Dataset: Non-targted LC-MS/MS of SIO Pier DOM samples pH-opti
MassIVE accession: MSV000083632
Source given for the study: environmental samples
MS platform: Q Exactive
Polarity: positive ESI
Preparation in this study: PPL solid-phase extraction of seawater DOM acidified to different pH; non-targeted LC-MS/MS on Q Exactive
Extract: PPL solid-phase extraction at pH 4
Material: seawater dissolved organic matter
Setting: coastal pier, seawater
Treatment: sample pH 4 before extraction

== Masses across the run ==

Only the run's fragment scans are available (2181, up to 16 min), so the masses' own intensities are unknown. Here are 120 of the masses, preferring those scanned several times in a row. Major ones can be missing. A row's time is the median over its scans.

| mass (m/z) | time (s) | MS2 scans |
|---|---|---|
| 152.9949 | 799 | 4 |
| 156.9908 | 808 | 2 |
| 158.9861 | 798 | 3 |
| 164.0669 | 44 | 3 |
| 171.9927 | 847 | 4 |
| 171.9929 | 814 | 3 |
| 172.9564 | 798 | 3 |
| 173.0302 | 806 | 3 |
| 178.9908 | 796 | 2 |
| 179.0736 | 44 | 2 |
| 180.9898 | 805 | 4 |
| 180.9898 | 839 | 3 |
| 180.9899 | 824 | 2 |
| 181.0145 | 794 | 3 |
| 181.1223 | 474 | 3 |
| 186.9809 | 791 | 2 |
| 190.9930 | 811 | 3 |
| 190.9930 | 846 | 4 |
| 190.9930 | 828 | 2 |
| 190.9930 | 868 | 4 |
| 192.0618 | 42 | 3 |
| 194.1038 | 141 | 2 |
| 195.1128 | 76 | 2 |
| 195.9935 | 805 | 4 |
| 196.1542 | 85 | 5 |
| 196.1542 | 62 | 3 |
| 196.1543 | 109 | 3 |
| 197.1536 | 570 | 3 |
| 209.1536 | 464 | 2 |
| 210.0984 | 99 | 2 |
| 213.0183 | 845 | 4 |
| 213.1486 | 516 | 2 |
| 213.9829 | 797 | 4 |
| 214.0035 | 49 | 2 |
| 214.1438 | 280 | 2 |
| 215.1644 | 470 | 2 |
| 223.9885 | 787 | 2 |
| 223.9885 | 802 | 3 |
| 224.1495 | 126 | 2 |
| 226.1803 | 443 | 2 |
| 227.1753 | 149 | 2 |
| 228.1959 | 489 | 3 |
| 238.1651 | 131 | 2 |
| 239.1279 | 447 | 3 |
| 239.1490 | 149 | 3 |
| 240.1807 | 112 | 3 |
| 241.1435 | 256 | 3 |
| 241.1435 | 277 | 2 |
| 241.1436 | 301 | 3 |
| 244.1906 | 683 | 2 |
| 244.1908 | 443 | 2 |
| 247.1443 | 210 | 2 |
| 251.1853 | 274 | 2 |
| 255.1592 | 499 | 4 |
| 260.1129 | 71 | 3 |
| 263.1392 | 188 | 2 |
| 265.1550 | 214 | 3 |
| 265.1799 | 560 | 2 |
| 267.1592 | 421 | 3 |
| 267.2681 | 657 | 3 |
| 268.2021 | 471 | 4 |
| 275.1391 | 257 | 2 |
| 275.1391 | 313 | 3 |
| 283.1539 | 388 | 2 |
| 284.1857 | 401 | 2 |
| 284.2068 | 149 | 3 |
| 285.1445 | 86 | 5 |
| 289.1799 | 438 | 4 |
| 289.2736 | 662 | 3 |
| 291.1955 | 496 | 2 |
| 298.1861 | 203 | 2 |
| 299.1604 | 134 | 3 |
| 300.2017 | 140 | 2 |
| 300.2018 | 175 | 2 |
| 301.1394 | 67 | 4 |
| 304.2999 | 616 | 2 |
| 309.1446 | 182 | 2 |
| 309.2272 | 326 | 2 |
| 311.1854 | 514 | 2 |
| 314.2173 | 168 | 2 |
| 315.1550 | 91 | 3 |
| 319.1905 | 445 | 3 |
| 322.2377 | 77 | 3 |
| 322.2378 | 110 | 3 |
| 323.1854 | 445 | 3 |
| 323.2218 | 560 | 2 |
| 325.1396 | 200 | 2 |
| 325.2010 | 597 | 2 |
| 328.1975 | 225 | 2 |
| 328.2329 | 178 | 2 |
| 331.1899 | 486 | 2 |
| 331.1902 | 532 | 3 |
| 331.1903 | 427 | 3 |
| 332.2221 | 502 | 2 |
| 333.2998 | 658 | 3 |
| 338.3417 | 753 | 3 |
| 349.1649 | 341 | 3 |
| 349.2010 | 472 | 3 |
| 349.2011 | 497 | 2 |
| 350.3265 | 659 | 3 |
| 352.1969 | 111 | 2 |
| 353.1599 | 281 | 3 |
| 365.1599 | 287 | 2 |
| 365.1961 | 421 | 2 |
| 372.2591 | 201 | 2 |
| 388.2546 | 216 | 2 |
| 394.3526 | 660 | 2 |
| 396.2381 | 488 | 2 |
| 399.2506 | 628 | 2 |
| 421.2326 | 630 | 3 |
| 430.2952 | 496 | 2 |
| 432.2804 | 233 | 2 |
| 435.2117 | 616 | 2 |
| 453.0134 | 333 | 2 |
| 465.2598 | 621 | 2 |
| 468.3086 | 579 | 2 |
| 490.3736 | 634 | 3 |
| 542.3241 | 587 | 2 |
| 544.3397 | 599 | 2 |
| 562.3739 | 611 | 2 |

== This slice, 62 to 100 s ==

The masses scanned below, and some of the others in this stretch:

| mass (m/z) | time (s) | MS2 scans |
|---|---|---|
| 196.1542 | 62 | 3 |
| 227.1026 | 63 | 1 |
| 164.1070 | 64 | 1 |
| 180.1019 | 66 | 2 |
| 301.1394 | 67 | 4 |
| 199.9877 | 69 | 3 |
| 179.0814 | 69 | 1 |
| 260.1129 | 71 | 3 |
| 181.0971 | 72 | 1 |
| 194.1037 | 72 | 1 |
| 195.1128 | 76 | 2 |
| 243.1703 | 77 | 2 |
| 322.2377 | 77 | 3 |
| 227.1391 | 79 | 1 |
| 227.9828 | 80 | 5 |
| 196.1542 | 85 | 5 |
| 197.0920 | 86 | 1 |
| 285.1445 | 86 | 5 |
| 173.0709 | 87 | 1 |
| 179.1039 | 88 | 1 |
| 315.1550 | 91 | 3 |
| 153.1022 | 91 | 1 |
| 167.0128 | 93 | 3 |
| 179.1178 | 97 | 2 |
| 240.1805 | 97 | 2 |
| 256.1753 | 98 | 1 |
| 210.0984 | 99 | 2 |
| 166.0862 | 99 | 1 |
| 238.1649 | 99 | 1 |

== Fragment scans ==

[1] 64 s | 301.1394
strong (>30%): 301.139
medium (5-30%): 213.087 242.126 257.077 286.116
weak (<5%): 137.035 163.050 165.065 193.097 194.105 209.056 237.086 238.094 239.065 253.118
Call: Ion C13H21N2O6+, likely [M+H]+ of C13H20N2O6; structure open. Confidence 0.97. Class: Carboxylic acids and derivatives.
Annotated peaks: 301.139 C13H21N2O6+ precursor; 286.116 C12H18N2O6+•; 257.077 C10H13N2O6+ (loss of C3H8); 253.118 C12H17N2O4+ (loss of CH4O2); 242.126 C11H18N2O4+•; 237.086 C11H13N2O4+; 213.087 C9H13N2O4+ (loss of C4H8O2); 194.105 C10H14N2O2+•; 193.097 C10H13N2O2+ (loss of C3H8O4); 165.065 C8H9N2O2+ (loss of C5H12O4); 163.050 C8H7N2O2+; 137.035 C6H5N2O2+ (loss of C7H16O4)

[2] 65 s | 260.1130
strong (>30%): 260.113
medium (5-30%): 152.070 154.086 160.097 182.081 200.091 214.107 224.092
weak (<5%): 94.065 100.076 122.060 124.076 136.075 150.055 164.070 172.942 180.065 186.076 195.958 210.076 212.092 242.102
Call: Ion C11H18NO6+, likely [M+H]+ of C11H17NO6; structure open. Confidence 0.97. Class: Carboxylic acids and derivatives.
Annotated peaks: 260.113 C11H18NO6+ precursor; 242.102 C11H16NO5+ (loss of H2O); 224.092 C11H14NO4+ (loss of 2 H2O); 214.107 C10H16NO4+ (loss of CH2O2); 212.092 C10H14NO4+ (loss of CH4O2); 210.076 C10H12NO4+; 200.091 C9H14NO4+ (loss of C2H4O2); 186.076 C8H12NO4+ (loss of C3H6O2); 182.081 C9H12NO3+ (loss of C2H6O3); 180.065 C9H10NO3+; 164.070 C9H10NO2+; 160.097 C7H14NO3+ (loss of C4H4O3); 154.086 C8H12NO2+ (loss of C3H6O4); 152.070 C8H10NO2+ (loss of C3H8O4); 150.055 C8H8NO2+; 136.075 C8H10NO+ (loss of C3H8O5); 124.076 C7H10NO+ (loss of C4H8O5); 122.060 C7H8NO+ (loss of C4H10O5); 100.076 C5H10NO+ (loss of C6H8O5); 94.065 C6H8N+ (loss of C5H10O6)

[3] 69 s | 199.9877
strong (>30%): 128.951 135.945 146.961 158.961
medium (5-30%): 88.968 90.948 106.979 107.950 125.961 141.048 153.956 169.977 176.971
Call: Reads as inorganic or metal-containing ion. Confidence 0.80.

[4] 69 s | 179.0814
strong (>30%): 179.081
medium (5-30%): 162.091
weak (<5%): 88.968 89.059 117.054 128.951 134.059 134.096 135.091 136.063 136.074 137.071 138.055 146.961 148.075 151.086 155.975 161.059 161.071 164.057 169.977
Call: Ion formula probably C9H11N2O2+.

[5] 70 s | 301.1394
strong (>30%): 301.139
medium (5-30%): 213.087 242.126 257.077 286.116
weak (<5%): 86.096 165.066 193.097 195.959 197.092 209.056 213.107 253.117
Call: Ion C13H21N2O6+, likely [M+H]+ of C13H20N2O6; structure open. Confidence 0.94. Class: Carboxylic acids and derivatives.
Annotated peaks: 301.139 C13H21N2O6+ precursor; 286.116 C12H18N2O6+•; 257.077 C10H13N2O6+ (loss of C3H8); 253.117 C12H17N2O4+ (loss of CH4O2); 242.126 C11H18N2O4+•; 213.107 C6H17N2O6+ (loss of C7H4); 213.087 C9H13N2O4+ (loss of C4H8O2); 197.092 C9H13N2O3+ (loss of C4H8O3); 193.097 C10H13N2O2+ (loss of C3H8O4); 165.066 C8H9N2O2+ (loss of C5H12O4); 86.096 C5H12N+

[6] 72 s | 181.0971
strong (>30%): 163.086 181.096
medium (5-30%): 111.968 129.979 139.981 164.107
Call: Ion formula probably C9H13N2O2+. The call may need more than this one scan. Confidence 0.81.
Annotated peaks: 181.096 C9H13N2O2+ precursor; 163.086 C9H11N2O+ (loss of H2O)

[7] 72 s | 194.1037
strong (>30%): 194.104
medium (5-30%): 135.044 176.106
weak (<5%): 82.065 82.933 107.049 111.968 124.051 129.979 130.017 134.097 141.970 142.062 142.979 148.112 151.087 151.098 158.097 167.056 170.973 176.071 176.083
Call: Ion formula probably C8H12N5O+. The call may need more than this one scan.

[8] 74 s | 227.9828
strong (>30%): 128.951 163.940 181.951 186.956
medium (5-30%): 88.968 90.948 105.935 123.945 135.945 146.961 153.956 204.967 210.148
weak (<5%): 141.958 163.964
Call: Reads as inorganic or metal-containing ion. Confidence 0.80.

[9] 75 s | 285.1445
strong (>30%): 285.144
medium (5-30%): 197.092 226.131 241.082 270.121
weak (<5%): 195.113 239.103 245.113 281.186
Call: Putatively Palythene (C13H20N2O5, [M+H]+): CC=CNC1=C(OC)C(=NCC(=O)O)CC(O)(CO)C1 Ambiguous: CCC=NC1=C(OC)C(=NCC(=O)O)CC(O)(CO)C1 fits too. Compound class: Carboxylic acids and derivatives.
Annotated peaks: 285.144 C13H21N2O5+ precursor; 270.121 C12H18N2O5+•; 241.082 C10H13N2O5+ (loss of C3H8); 239.103 C11H15N2O4+ (loss of C2H6O); 226.131 C11H18N2O3+•; 197.092 C9H13N2O3+ (loss of C4H8O2); 195.113 C10H15N2O2+ (loss of C3H6O3)

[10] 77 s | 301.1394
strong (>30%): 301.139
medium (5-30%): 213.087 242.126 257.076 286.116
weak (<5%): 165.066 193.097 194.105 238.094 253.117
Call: Ion C13H21N2O6+, likely [M+H]+ of C13H20N2O6; structure open. Confidence 0.98. Class: Carboxylic acids and derivatives.
Annotated peaks: 301.139 C13H21N2O6+ precursor; 286.116 C12H18N2O6+•; 257.076 C10H13N2O6+ (loss of C3H8); 253.117 C12H17N2O4+ (loss of CH4O2); 242.126 C11H18N2O4+•; 213.087 C9H13N2O4+ (loss of C4H8O2); 193.097 C10H13N2O2+ (loss of C3H8O4); 165.066 C8H9N2O2+ (loss of C5H12O4)
Chance of each structure for C13H20N2O6 [M+H]+: 0.08 COC1=C(NC=CCO)CC(O)(CO)CC1=NCC(=O)O (in silico); 0.03 CC=CNC1=C(OC)C(=NCC(=O)O)C(O)C(O)(CO)C1 (in silico); 0.89 something else

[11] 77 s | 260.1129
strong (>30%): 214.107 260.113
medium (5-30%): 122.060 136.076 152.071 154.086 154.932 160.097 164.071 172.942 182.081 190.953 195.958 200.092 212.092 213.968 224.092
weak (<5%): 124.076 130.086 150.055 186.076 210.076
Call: Ion C11H18NO6+, likely [M+H]+ of C11H17NO6; structure open. Confidence 0.78. Class: Carboxylic acids and derivatives.
Annotated peaks: 260.113 C11H18NO6+ precursor; 224.092 C11H14NO4+ (loss of 2 H2O); 214.107 C10H16NO4+ (loss of CH2O2); 212.092 C10H14NO4+ (loss of CH4O2); 210.076 C10H12NO4+; 200.092 C9H14NO4+ (loss of C2H4O2); 186.076 C8H12NO4+ (loss of C3H6O2); 182.081 C9H12NO3+ (loss of C2H6O3); 164.071 C9H10NO2+; 160.097 C7H14NO3+ (loss of C4H4O3); 154.086 C8H12NO2+ (loss of C3H6O4); 152.071 C8H10NO2+ (loss of C3H8O4); 150.055 C8H8NO2+; 136.076 C8H10NO+ (loss of C3H8O5); 130.086 C6H12NO2+ (loss of C5H6O4); 124.076 C7H10NO+ (loss of C4H8O5); 122.060 C7H8NO+ (loss of C4H10O5)
Chance of each structure for C11H17NO6 [M+H]+: 0.06 COC(=O)CNC1=C(OC)C(=O)CC(O)(CO)C1; 0.05 COC1=C(NC(C)C(=O)O)CC(O)(CO)CC1=O; 0.89 something else

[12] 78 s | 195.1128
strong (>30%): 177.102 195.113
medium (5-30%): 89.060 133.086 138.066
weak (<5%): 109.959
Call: The ion is C10H15N2O2+. Confidence 0.99.
Annotated peaks: 195.113 C10H15N2O2+ precursor; 177.102 C10H13N2O+ (loss of H2O)

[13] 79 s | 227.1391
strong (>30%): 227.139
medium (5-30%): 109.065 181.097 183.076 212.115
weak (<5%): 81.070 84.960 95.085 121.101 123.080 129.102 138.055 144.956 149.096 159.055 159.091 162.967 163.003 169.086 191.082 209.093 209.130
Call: Ion C11H19N2O3+, likely [M+H]+ of C11H18N2O3; structure open. Confidence 0.77.
Annotated peaks: 227.139 C11H19N2O3+ precursor; 212.115 C10H16N2O3+•; 183.076 C8H11N2O3+ (loss of C3H8); 181.097 C9H13N2O2+ (loss of C2H6O); 169.086 C9H13O3+ (loss of C2H6N2); 159.091 C10H11N2+; 149.096 C10H13O+ (loss of CH6N2O2); 138.055 C7H8NO2+ (loss of C4H11NO); 129.102 C6H13N2O+ (loss of C5H6O2); 123.080 C8H11O+ (loss of C3H8N2O2); 121.101 C9H13+ (loss of C2H6N2O3); 109.065 C7H9O+ (loss of C4H10N2O2); 95.085 C7H11+ (loss of C4H8N2O3); 81.070 C6H9+ (loss of C5H10N2O3)

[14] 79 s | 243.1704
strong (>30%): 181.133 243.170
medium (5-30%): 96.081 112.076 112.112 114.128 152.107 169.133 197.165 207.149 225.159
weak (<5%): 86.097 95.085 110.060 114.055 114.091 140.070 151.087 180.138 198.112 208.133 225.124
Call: The ion is C12H23N2O3+. Confidence 0.98.
Annotated peaks: 243.170 C12H23N2O3+ precursor; 225.159 C12H21N2O2+ (loss of H2O); 208.133 C12H18NO2+ (loss of H2O + NH3); 207.149 C12H19N2O+ (loss of 2 H2O); 198.112 C10H16NO3+ (loss of C2H7N); 197.165 C11H21N2O+ (loss of CH2O2); 181.133 C10H17N2O+ (loss of C2H6O2); 180.138 C11H18NO+ (loss of CH5NO2); 169.133 C9H17N2O+ (loss of C3H6O2); 152.107 C9H14NO+ (loss of C3H9NO2); 140.070 C7H10NO2+ (loss of C5H13NO); 114.128 C7H16N+ (loss of C5H7NO3); 114.091 C6H12NO+ (loss of C6H11NO2); 114.055 C5H8NO2+ (loss of C7H15NO); 112.112 C7H14N+ (loss of C5H9NO3); 112.076 C6H10NO+ (loss of C6H13NO2); 110.060 C6H8NO+ (loss of C6H15NO2); 96.081 C6H10N+ (loss of C6H13NO3); 95.085 C7H11+ (loss of C5H12N2O3); 86.097 C5H12N+ (loss of C7H11NO3)

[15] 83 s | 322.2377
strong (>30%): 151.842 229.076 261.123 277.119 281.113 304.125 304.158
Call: Ion formula probably C19H32NO3+.

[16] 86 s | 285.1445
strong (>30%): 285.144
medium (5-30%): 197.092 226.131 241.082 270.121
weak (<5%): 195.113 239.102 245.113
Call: [M+H]+ of Palythene (C13H20N2O5); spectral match. CC=CNC1=C(OC)C(=NCC(=O)O)CC(O)(CO)C1 Could also be CCC=NC1=C(OC)C(=NCC(=O)O)CC(O)(CO)C1. (Carboxylic acids and derivatives).
Annotated peaks: 285.144 C13H21N2O5+ precursor; 270.121 C12H18N2O5+•; 241.082 C10H13N2O5+ (loss of C3H8); 239.102 C11H15N2O4+ (loss of C2H6O); 226.131 C11H18N2O3+•; 197.092 C9H13N2O3+ (loss of C4H8O2); 195.113 C10H15N2O2+ (loss of C3H6O3)

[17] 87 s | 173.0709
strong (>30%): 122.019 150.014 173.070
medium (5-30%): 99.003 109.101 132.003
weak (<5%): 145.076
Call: Ion formula probably C10H9N2O+. The call may need more than this one scan. Much of the strong signal is not assigned to this ion.

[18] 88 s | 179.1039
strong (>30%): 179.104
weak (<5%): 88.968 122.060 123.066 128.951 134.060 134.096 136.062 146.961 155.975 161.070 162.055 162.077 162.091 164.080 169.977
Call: Neutral losses: NH3 to 162.077. Small ions: 162.077 C7H8N5+, 136.062 C5H6N5+, 134.096 C9H12N+, 123.066 C5H7N4+, 122.060 C7H8NO+.

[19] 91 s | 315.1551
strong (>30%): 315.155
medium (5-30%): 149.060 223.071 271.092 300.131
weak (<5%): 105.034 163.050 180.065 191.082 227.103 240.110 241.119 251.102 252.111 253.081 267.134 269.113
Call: Ion C14H23N2O6+, likely [M+H]+ of C14H22N2O6; structure open. Confidence 0.77.
Annotated peaks: 315.155 C14H23N2O6+ precursor; 300.131 C13H20N2O6+•; 271.092 C11H15N2O6+ (loss of C3H8); 269.113 C12H17N2O5+ (loss of C2H6O); 267.134 C13H19N2O4+ (loss of CH4O2); 253.081 C11H13N2O5+; 251.102 C12H15N2O4+; 241.119 C11H17N2O4+ (loss of C3H6O2); 227.103 C10H15N2O4+ (loss of C4H8O2); 180.065 C9H10NO3+ (loss of C5H13NO3); 163.050 C8H7N2O2+; 149.060 C9H9O2+ (loss of C5H14N2O4); 105.034 C7H5O+

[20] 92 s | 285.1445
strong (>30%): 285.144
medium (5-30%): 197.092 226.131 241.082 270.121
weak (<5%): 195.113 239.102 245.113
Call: Level 2: Palythene | C13H20N2O5 | [M+H]+ | N(C=CC)C1=C(OC)C(=NCC(=O)O)CC(O)(CO)C1 The isomer CCC=NC1=C(OC)C(=NCC(=O)O)CC(O)(CO)C1 fits about as well.
Annotated peaks: 285.144 C13H21N2O5+ precursor; 270.121 C12H18N2O5+•; 241.082 C10H13N2O5+ (loss of C3H8); 239.102 C11H15N2O4+ (loss of C2H6O); 226.131 C11H18N2O3+•; 197.092 C9H13N2O3+ (loss of C4H8O2); 195.113 C10H15N2O2+ (loss of C3H6O3)

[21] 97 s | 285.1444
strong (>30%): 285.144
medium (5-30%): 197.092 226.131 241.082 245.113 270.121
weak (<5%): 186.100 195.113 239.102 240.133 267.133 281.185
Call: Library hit: Palythene; C13H20N2O5; [M+H]+; CC=CNC1=C(OC)C(=NCC(=O)O)CC(O)(CO)C1. Ambiguous: CCC=NC1=C(OC)C(=NCC(=O)O)CC(O)(CO)C1 fits too.
Annotated peaks: 285.144 C13H21N2O5+ precursor; 270.121 C12H18N2O5+•; 267.133 C13H19N2O4+ (loss of H2O); 241.082 C10H13N2O5+ (loss of C3H8); 239.102 C11H15N2O4+ (loss of C2H6O); 226.131 C11H18N2O3+•; 197.092 C9H13N2O3+ (loss of C4H8O2); 195.113 C10H15N2O2+ (loss of C3H6O3)

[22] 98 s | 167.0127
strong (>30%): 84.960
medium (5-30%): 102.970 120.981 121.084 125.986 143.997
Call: Reads as inorganic or metal-containing ion. Confidence 0.80.

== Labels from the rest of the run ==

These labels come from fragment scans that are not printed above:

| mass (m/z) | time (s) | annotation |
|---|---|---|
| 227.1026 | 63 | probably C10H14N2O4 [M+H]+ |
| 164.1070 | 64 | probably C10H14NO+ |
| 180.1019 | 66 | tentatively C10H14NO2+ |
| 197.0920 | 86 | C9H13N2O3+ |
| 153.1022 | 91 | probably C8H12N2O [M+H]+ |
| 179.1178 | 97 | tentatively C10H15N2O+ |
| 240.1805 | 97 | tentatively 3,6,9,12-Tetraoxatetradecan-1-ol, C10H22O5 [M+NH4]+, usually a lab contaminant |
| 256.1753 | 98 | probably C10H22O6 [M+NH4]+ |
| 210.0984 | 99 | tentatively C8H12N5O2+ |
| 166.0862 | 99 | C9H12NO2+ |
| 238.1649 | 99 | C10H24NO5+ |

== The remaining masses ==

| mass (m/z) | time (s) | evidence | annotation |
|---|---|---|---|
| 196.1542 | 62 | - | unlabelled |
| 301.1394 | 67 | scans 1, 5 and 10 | probably C13H20N2O6 [M+H]+ |
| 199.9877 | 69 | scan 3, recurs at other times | probably an inorganic or metal-containing ion (perhaps background, or a peak's tail) |
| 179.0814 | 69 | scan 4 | tentatively C9H11N2O2+ |
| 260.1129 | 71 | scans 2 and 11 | probably C11H17NO6 [M+H]+ |
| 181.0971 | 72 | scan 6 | tentatively C9H13N2O2+ |
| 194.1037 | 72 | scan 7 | tentatively C8H12N5O+ |
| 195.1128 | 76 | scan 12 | C10H15N2O2+ |
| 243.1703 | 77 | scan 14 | C12H23N2O3+ |
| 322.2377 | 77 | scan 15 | tentatively C19H32NO3+ |
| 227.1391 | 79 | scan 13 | probably C11H18N2O3 [M+H]+ |
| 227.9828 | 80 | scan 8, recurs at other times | probably an inorganic or metal-containing ion (perhaps background, or a peak's tail) |
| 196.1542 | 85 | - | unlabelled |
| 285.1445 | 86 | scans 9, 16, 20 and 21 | putatively Palythene or an isomer, C13H20N2O5 [M+H]+ |
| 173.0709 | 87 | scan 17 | tentatively C10H9N2O+ (the spectrum may be mixed) |
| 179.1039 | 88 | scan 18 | unlabelled |
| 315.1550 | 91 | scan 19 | probably C14H22N2O6 [M+H]+ |
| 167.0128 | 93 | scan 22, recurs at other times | probably an inorganic or metal-containing ion (perhaps background, or a peak's tail) |